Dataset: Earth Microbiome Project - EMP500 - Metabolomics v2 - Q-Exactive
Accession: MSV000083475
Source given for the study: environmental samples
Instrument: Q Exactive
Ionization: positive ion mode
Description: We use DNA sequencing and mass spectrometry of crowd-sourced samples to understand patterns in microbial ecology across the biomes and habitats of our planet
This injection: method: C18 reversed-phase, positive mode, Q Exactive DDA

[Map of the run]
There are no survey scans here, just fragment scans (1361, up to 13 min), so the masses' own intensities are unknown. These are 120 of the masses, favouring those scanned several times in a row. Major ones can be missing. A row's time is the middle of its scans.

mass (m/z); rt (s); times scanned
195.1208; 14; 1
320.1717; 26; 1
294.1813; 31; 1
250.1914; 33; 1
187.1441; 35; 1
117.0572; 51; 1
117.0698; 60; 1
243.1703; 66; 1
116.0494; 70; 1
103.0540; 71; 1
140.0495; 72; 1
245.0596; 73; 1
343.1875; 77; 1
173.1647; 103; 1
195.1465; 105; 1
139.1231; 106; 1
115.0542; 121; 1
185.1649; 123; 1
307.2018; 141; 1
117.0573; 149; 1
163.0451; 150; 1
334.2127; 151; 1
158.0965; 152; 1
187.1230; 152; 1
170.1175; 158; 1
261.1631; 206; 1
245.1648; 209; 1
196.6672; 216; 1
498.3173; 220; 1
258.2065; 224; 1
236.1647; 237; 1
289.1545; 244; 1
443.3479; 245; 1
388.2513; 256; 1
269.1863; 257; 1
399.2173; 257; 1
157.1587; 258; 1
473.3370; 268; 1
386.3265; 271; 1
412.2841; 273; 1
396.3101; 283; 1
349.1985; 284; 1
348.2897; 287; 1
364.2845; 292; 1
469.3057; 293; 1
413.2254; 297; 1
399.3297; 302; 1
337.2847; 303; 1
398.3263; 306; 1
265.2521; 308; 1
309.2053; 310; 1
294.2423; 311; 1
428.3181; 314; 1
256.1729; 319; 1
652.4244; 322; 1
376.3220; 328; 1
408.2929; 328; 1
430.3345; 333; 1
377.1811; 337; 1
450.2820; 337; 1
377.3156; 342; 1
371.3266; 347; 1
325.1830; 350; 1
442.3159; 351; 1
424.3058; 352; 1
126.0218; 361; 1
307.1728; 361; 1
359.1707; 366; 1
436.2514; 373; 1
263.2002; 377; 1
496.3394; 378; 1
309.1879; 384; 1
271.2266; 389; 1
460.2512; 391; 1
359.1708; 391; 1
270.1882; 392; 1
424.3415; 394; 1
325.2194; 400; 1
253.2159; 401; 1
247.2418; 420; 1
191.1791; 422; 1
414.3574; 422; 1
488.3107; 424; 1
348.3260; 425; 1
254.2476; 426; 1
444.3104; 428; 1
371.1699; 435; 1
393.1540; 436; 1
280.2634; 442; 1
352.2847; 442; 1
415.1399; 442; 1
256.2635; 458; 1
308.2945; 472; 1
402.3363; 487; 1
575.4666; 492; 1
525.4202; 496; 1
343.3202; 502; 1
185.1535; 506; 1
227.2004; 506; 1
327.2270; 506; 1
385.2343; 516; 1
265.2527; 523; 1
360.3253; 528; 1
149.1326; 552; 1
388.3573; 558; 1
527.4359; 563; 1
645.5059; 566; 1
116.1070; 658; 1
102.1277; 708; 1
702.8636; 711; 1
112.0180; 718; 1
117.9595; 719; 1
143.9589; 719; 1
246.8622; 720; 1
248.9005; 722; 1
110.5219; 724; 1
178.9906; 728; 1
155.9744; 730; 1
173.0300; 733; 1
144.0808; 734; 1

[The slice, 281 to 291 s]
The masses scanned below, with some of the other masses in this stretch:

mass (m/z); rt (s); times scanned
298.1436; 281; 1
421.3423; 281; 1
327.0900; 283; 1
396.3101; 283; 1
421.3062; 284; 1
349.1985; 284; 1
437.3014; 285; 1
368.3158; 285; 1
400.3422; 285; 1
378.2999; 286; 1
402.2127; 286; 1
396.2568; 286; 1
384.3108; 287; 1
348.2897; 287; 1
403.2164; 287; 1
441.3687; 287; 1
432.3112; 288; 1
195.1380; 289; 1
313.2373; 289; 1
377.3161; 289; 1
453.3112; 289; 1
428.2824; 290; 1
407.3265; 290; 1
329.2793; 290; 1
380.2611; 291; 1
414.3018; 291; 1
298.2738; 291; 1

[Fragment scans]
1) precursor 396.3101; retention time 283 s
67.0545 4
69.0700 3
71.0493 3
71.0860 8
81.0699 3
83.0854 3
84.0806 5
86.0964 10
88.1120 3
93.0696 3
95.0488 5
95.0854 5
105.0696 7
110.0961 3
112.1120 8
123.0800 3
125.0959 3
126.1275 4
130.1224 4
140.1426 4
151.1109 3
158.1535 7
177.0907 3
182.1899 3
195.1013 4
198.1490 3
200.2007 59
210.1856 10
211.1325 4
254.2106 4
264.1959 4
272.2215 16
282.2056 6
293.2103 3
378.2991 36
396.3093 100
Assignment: Ion formula probably C23H42NO4+. (p = 0.76).
Peak assignments: m/z 67.0545 C5H7+; m/z 69.0700 C5H9+; m/z 71.0493 C4H7O+; m/z 71.0860 C5H11+; m/z 81.0699 C6H9+; m/z 83.0854 C6H11+; m/z 84.0806 C5H10N+; m/z 86.0964 C5H12N+; m/z 88.1120 C5H14N+; m/z 93.0696 C7H9+; m/z 95.0488 C6H7O+; m/z 95.0854 C7H11+; m/z 105.0696 C8H9+; m/z 110.0961 C7H12N+; m/z 112.1120 C7H14N+; m/z 123.0800 C8H11O+; m/z 125.0959 C8H13O+; m/z 126.1275 C8H16N+; m/z 130.1224 C7H16NO+; m/z 140.1426 C9H18N+; m/z 151.1109 C10H15O+; m/z 158.1535 C9H20NO+; m/z 177.0907 C11H13O2+; m/z 182.1899 C12H24N+; m/z 195.1013 C11H15O3+; m/z 198.1490 C11H20NO2+; m/z 200.2007 C12H26NO+; m/z 210.1856 C13H24NO+; m/z 211.1325 C12H19O3+; m/z 254.2106 C15H28NO2+; m/z 264.1959 C16H26NO2+; m/z 272.2215 C15H30NO3+; m/z 282.2056 C16H28NO3+; m/z 293.2103 C18H29O3+; m/z 378.2991 C23H40NO3+; m/z 396.3093 C23H42NO4+ (precursor)

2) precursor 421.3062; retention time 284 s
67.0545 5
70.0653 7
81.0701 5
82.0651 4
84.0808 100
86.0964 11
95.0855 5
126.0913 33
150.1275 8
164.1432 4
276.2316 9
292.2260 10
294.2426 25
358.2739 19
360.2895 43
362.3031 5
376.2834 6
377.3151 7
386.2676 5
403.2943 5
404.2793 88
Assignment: The ion is C24H41N2O4+. (p = 0.97).
Peak assignments: m/z 67.0545 C5H7+; m/z 70.0653 C4H8N+; m/z 81.0701 C6H9+; m/z 82.0651 C5H8N+; m/z 84.0808 C5H10N+; m/z 86.0964 C5H12N+; m/z 95.0855 C7H11+; m/z 126.0913 C7H12NO+; m/z 150.1275 C10H16N+; m/z 164.1432 C11H18N+; m/z 276.2316 C18H30NO+; m/z 292.2260 C18H30NO2+; m/z 294.2426 C18H32NO2+; m/z 358.2739 C23H36NO2+; m/z 360.2895 C23H38NO2+; m/z 376.2834 C23H38NO3+; m/z 377.3151 C23H41N2O2+; m/z 386.2676 C24H36NO3+; m/z 403.2943 C24H39N2O3+; m/z 404.2793 C24H38NO4+

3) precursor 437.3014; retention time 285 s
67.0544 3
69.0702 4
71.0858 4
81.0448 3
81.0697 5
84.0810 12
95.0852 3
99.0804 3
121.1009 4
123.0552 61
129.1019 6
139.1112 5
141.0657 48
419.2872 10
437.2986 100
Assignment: Ion C24H41N2O5+, likely [M+H]+ of C24H40N2O5; structure open. (p = 0.74).
Peak assignments: m/z 67.0544 C5H7+; m/z 69.0702 C5H9+; m/z 71.0858 C5H11+; m/z 81.0448 C4H5N2+; m/z 81.0697 C6H9+; m/z 84.0810 C5H10N+; m/z 95.0852 C7H11+; m/z 99.0804 C6H11O+; m/z 121.1009 C9H13+; m/z 123.0552 C6H7N2O+; m/z 129.1019 C6H13N2O+; m/z 139.1112 C9H15O+; m/z 141.0657 C6H9N2O2+; m/z 437.2986 C24H41N2O5+ (precursor)

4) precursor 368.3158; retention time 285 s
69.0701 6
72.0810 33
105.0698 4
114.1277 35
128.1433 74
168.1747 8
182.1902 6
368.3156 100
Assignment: Ion formula probably C22H42NO3+. (p = 0.88).
Peak assignments: m/z 69.0701 C5H9+; m/z 72.0810 C4H10N+; m/z 105.0698 C8H9+; m/z 114.1277 C7H16N+; m/z 128.1433 C8H18N+; m/z 168.1747 C11H22N+; m/z 182.1902 C12H24N+; m/z 368.3156 C22H42NO3+ (precursor)

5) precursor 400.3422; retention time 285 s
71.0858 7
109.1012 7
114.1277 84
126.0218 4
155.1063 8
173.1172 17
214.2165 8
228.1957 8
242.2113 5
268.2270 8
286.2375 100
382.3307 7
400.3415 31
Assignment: The ion is C23H46NO4+. (p = 0.96).
Peak assignments: m/z 71.0858 C5H11+; m/z 109.1012 C8H13+; m/z 114.1277 C7H16N+; m/z 155.1063 C9H15O2+; m/z 173.1172 C9H17O3+; m/z 214.2165 C13H28NO+; m/z 228.1957 C13H26NO2+; m/z 242.2113 C14H28NO2+; m/z 268.2270 C16H30NO2+; m/z 286.2375 C16H32NO3+; m/z 382.3307 C23H44NO3+; m/z 400.3415 C23H46NO4+ (precursor)

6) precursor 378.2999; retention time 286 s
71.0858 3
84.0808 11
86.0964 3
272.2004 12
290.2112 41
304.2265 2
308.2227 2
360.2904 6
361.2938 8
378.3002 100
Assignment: The ion is C23H40NO3+. (p = 0.98).
Peak assignments: m/z 71.0858 C5H11+; m/z 84.0808 C5H10N+; m/z 86.0964 C5H12N+; m/z 290.2112 C18H28NO2+; m/z 304.2265 C19H30NO2+; m/z 308.2227 C18H30NO3+; m/z 360.2904 C23H38NO2+; m/z 378.3002 C23H40NO3+ (precursor)

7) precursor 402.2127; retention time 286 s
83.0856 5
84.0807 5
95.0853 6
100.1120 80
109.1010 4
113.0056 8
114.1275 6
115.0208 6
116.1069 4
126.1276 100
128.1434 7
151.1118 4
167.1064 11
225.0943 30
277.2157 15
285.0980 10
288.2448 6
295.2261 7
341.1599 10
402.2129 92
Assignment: Candidate ion formulas, none certain: C20H36NO3S2+, score 0.70. The first would be C20H35NO3S2 as [M+H]+. Assuming C20H36NO3S2+: fragment formulas: 341.1599 C18H29O2S2+, 295.2261 C18H31O3+, 285.0980 C14H21O2S2+, 277.2157 C18H29O2+, 225.0943 C12H17O2S+, 167.1064 C10H15O2+, 151.1118 C10H15O+, 128.1434 C8H18N+, 126.1276 C8H16N+, 116.1069 C6H14NO+, 115.0208 C5H7OS+, 114.1275 C7H16N+, 113.0056 C5H5OS+, 109.1010 C8H13+, 100.1120 C6H14N+, 95.0853 C7H11+, 84.0807 C5H10N+, 83.0856 C6H11+.

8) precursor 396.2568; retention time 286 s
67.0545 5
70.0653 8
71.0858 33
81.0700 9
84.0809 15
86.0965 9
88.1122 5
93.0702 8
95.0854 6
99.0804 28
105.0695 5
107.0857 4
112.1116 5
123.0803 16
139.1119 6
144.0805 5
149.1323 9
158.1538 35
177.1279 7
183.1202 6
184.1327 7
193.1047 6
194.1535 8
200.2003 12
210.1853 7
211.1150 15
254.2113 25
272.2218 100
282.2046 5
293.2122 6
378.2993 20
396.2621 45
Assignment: Candidate ion formulas, none certain: C22H38NO3S+, score 0.89. The first would be C22H37NO3S as [M+H]+. Assuming C22H38NO3S+: fragment formulas: 272.2218 C15H30NO3+, 254.2113 C15H28NO2+, 211.1150 C12H19OS+, 210.1853 C13H24NO+, 200.2003 C12H26NO+, 194.1535 C12H20NO+, 193.1047 C12H17S+, 184.1327 C10H18NO2+, 183.1202 C11H19S+, 177.1279 C12H17O+, 158.1538 C9H20NO+, 149.1323 C11H17+, 144.0805 C10H10N+, 139.1119 C9H15O+, 123.0803 C8H11O+, 112.1116 C7H14N+, 107.0857 C8H11+, 105.0695 C8H9+, 99.0804 C6H11O+, 95.0854 C7H11+, 93.0702 C7H9+, 88.1122 C5H14N+, 86.0965 C5H12N+, 84.0809 C5H10N+, 81.0700 C6H9+, 71.0858 C5H11+, 70.0653 C4H8N+, 67.0545 C5H7+.

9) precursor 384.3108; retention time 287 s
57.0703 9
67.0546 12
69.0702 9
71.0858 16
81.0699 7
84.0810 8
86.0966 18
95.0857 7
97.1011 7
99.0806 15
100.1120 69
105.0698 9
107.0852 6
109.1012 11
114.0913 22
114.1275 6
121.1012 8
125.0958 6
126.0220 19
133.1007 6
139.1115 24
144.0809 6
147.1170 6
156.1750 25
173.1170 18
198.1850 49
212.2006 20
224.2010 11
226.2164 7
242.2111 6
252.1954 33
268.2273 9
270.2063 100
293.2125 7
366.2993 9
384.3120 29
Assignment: The ion is C22H42NO4+. (p = 0.93).
Peak assignments: m/z 57.0703 C4H9+; m/z 67.0546 C5H7+; m/z 69.0702 C5H9+; m/z 71.0858 C5H11+; m/z 81.0699 C6H9+; m/z 84.0810 C5H10N+; m/z 86.0966 C5H12N+; m/z 95.0857 C7H11+; m/z 97.1011 C7H13+; m/z 99.0806 C6H11O+; m/z 100.1120 C6H14N+; m/z 105.0698 C8H9+; m/z 107.0852 C8H11+; m/z 109.1012 C8H13+; m/z 114.0913 C6H12NO+; m/z 114.1275 C7H16N+; m/z 121.1012 C9H13+; m/z 125.0958 C8H13O+; m/z 133.1007 C10H13+; m/z 139.1115 C9H15O+; m/z 144.0809 C10H10N+; m/z 147.1170 C11H15+; m/z 156.1750 C10H22N+; m/z 173.1170 C9H17O3+; m/z 198.1850 C12H24NO+; m/z 212.2006 C13H26NO+; m/z 224.2010 C14H26NO+; m/z 226.2164 C14H28NO+; m/z 242.2111 C14H28NO2+; m/z 252.1954 C15H26NO2+; m/z 268.2273 C16H30NO2+; m/z 270.2063 C15H28NO3+; m/z 366.2993 C22H40NO3+; m/z 384.3120 C22H42NO4+ (precursor)

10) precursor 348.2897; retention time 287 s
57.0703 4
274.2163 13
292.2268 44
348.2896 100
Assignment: The ion is C22H38NO2+. (p = 1.00).
Peak assignments: m/z 57.0703 C4H9+; m/z 274.2163 C18H28NO+; m/z 292.2268 C18H30NO2+; m/z 348.2896 C22H38NO2+ (precursor)

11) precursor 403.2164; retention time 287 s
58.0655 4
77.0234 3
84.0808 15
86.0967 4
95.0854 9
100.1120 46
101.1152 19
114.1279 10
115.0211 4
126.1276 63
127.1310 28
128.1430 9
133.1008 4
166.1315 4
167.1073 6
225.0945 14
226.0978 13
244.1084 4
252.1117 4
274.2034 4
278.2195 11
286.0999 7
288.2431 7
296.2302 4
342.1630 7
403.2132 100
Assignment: By mass alone: 133.1008 C10H13+, 128.1430 C8H18N+, 126.1276 C8H16N+, 114.1279 C7H16N+, 100.1120 C6H14N+, 95.0854 C7H11+, 86.0967 C5H12N+, 84.0808 C5H10N+, 77.0234 C2H5O3+, 58.0655 C3H8N+.

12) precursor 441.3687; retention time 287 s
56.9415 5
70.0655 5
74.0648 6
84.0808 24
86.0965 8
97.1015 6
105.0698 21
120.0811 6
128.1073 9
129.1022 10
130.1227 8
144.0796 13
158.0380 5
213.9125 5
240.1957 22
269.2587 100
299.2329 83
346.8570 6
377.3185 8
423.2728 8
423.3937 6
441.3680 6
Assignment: Ion C25H49N2O4+, likely [M+H]+ of C25H48N2O4; structure open. (p = 0.79). Likely class: Carboxylic acids and derivatives. A better scan would help confirm this.
Peak assignments: m/z 70.0655 C4H8N+; m/z 84.0808 C5H10N+; m/z 86.0965 C5H12N+; m/z 97.1015 C7H13+; m/z 105.0698 C8H9+; m/z 120.0811 C8H10N+; m/z 128.1073 C7H14NO+; m/z 129.1022 C6H13N2O+; m/z 130.1227 C7H16NO+; m/z 240.1957 C14H26NO2+; m/z 269.2587 C16H33N2O+; m/z 299.2329 C16H31N2O3+; m/z 441.3680 C25H49N2O4+ (precursor)

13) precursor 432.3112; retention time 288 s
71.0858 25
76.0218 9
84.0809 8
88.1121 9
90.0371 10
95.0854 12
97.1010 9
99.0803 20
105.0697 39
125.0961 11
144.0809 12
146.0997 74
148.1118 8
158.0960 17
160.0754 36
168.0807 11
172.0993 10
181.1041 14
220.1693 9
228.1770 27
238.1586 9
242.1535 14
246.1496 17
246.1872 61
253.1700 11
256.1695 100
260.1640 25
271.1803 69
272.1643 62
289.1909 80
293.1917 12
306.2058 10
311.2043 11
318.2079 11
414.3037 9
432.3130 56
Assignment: Ion formula probably C26H42NO4+. (p = 0.80).
Peak assignments: m/z 71.0858 C5H11+; m/z 84.0809 C5H10N+; m/z 88.1121 C5H14N+; m/z 95.0854 C7H11+; m/z 97.1010 C7H13+; m/z 99.0803 C6H11O+; m/z 105.0697 C8H9+; m/z 125.0961 C8H13O+; m/z 144.0809 C10H10N+; m/z 148.1118 C10H14N+; m/z 158.0960 C11H12N+; m/z 160.0754 C10H10NO+; m/z 168.0807 C12H10N+; m/z 220.1693 C14H22NO+; m/z 242.1535 C16H20NO+; m/z 246.1496 C15H20NO2+; m/z 256.1695 C17H22NO+; m/z 260.1640 C16H22NO2+; m/z 272.1643 C17H22NO2+; m/z 306.2058 C18H28NO3+; m/z 432.3130 C26H42NO4+ (precursor)

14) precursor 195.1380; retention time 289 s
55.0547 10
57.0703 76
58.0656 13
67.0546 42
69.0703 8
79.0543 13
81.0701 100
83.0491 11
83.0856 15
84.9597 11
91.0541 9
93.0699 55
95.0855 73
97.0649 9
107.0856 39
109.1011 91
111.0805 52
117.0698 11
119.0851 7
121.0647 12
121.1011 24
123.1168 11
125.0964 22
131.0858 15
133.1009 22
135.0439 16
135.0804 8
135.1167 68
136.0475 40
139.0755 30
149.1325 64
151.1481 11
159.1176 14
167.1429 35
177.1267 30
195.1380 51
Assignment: The ion is C12H19O2+. (p = 1.00).
Peak assignments: m/z 55.0547 C4H7+; m/z 57.0703 C4H9+; m/z 67.0546 C5H7+; m/z 69.0703 C5H9+; m/z 79.0543 C6H7+; m/z 81.0701 C6H9+; m/z 83.0491 C5H7O+; m/z 83.0856 C6H11+; m/z 91.0541 C7H7+; m/z 93.0699 C7H9+; m/z 95.0855 C7H11+; m/z 97.0649 C6H9O+; m/z 107.0856 C8H11+; m/z 109.1011 C8H13+; m/z 111.0805 C7H11O+; m/z 117.0698 C9H9+; m/z 119.0851 C9H11+; m/z 121.0647 C8H9O+; m/z 121.1011 C9H13+; m/z 123.1168 C9H15+; m/z 125.0964 C8H13O+; m/z 131.0858 C10H11+; m/z 133.1009 C10H13+; m/z 135.0804 C9H11O+; m/z 135.1167 C10H15+; m/z 139.0755 C8H11O2+; m/z 149.1325 C11H17+; m/z 151.1481 C11H19+; m/z 159.1176 C12H15+; m/z 167.1429 C11H19O+; m/z 177.1267 C12H17O+; m/z 195.1380 C12H19O2+ (precursor)

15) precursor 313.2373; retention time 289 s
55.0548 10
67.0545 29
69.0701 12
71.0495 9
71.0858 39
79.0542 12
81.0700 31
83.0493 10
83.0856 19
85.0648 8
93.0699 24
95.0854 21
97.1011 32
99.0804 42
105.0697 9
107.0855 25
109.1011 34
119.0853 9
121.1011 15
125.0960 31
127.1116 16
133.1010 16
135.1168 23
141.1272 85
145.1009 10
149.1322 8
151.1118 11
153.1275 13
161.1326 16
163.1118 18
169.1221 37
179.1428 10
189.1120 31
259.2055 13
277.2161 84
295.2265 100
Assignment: Level 3: related to FA 18:2;O, with +O (+15.9949 Da). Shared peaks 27, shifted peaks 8. Formula C18H32O4, [M+H]+. Treat the relationship as a lead only.
Peak assignments: m/z 55.0548 C4H7+; m/z 67.0545 C5H7+; m/z 69.0701 C5H9+; m/z 71.0495 C4H7O+; m/z 71.0858 C5H11+; m/z 79.0542 C6H7+; m/z 81.0700 C6H9+; m/z 83.0493 C5H7O+; m/z 83.0856 C6H11+; m/z 85.0648 C5H9O+; m/z 93.0699 C7H9+; m/z 95.0854 C7H11+; m/z 97.1011 C7H13+; m/z 99.0804 C6H11O+; m/z 105.0697 C8H9+; m/z 107.0855 C8H11+; m/z 109.1011 C8H13+; m/z 119.0853 C9H11+; m/z 121.1011 C9H13+; m/z 125.0960 C8H13O+; m/z 127.1116 C8H15O+; m/z 133.1010 C10H13+; m/z 135.1168 C10H15+; m/z 145.1009 C11H13+; m/z 149.1322 C11H17+; m/z 151.1118 C10H15O+; m/z 153.1275 C10H17O+; m/z 161.1326 C12H17+; m/z 163.1118 C11H15O+; m/z 169.1221 C10H17O2+; m/z 179.1428 C12H19O+; m/z 259.2055 C18H27O+; m/z 277.2161 C18H29O2+; m/z 295.2265 C18H31O3+

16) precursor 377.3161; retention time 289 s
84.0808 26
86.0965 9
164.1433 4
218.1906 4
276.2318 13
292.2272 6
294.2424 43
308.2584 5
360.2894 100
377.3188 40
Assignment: The ion is C23H41N2O2+. (p = 0.99).
Peak assignments: m/z 84.0808 C5H10N+; m/z 86.0965 C5H12N+; m/z 164.1433 C11H18N+; m/z 218.1906 C15H24N+; m/z 276.2318 C18H30NO+; m/z 292.2272 C18H30NO2+; m/z 294.2424 C18H32NO2+; m/z 308.2584 C19H34NO2+; m/z 360.2894 C23H38NO2+; m/z 377.3188 C23H41N2O2+ (precursor)

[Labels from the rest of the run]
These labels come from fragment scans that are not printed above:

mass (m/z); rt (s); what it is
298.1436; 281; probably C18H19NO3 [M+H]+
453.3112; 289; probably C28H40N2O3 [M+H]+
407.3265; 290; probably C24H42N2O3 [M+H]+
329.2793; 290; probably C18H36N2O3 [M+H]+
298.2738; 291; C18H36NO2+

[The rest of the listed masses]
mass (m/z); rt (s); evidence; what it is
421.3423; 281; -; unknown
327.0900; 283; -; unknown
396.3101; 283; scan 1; tentatively C23H42NO4+
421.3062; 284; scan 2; C24H41N2O4+
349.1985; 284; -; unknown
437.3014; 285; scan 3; probably C24H40N2O5 [M+H]+
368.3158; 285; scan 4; tentatively C22H42NO3+
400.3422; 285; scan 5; C23H46NO4+
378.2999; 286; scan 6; C23H40NO3+
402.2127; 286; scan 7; unknown
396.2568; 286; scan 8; unknown
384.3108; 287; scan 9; C22H42NO4+
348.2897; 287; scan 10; C22H38NO2+
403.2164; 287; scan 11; unknown
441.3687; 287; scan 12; probably C25H48N2O4 [M+H]+
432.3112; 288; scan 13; tentatively C26H42NO4+
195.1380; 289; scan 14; C12H19O2+
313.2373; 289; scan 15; probably C18H32O4 [M+H]+
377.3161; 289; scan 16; C23H41N2O2+
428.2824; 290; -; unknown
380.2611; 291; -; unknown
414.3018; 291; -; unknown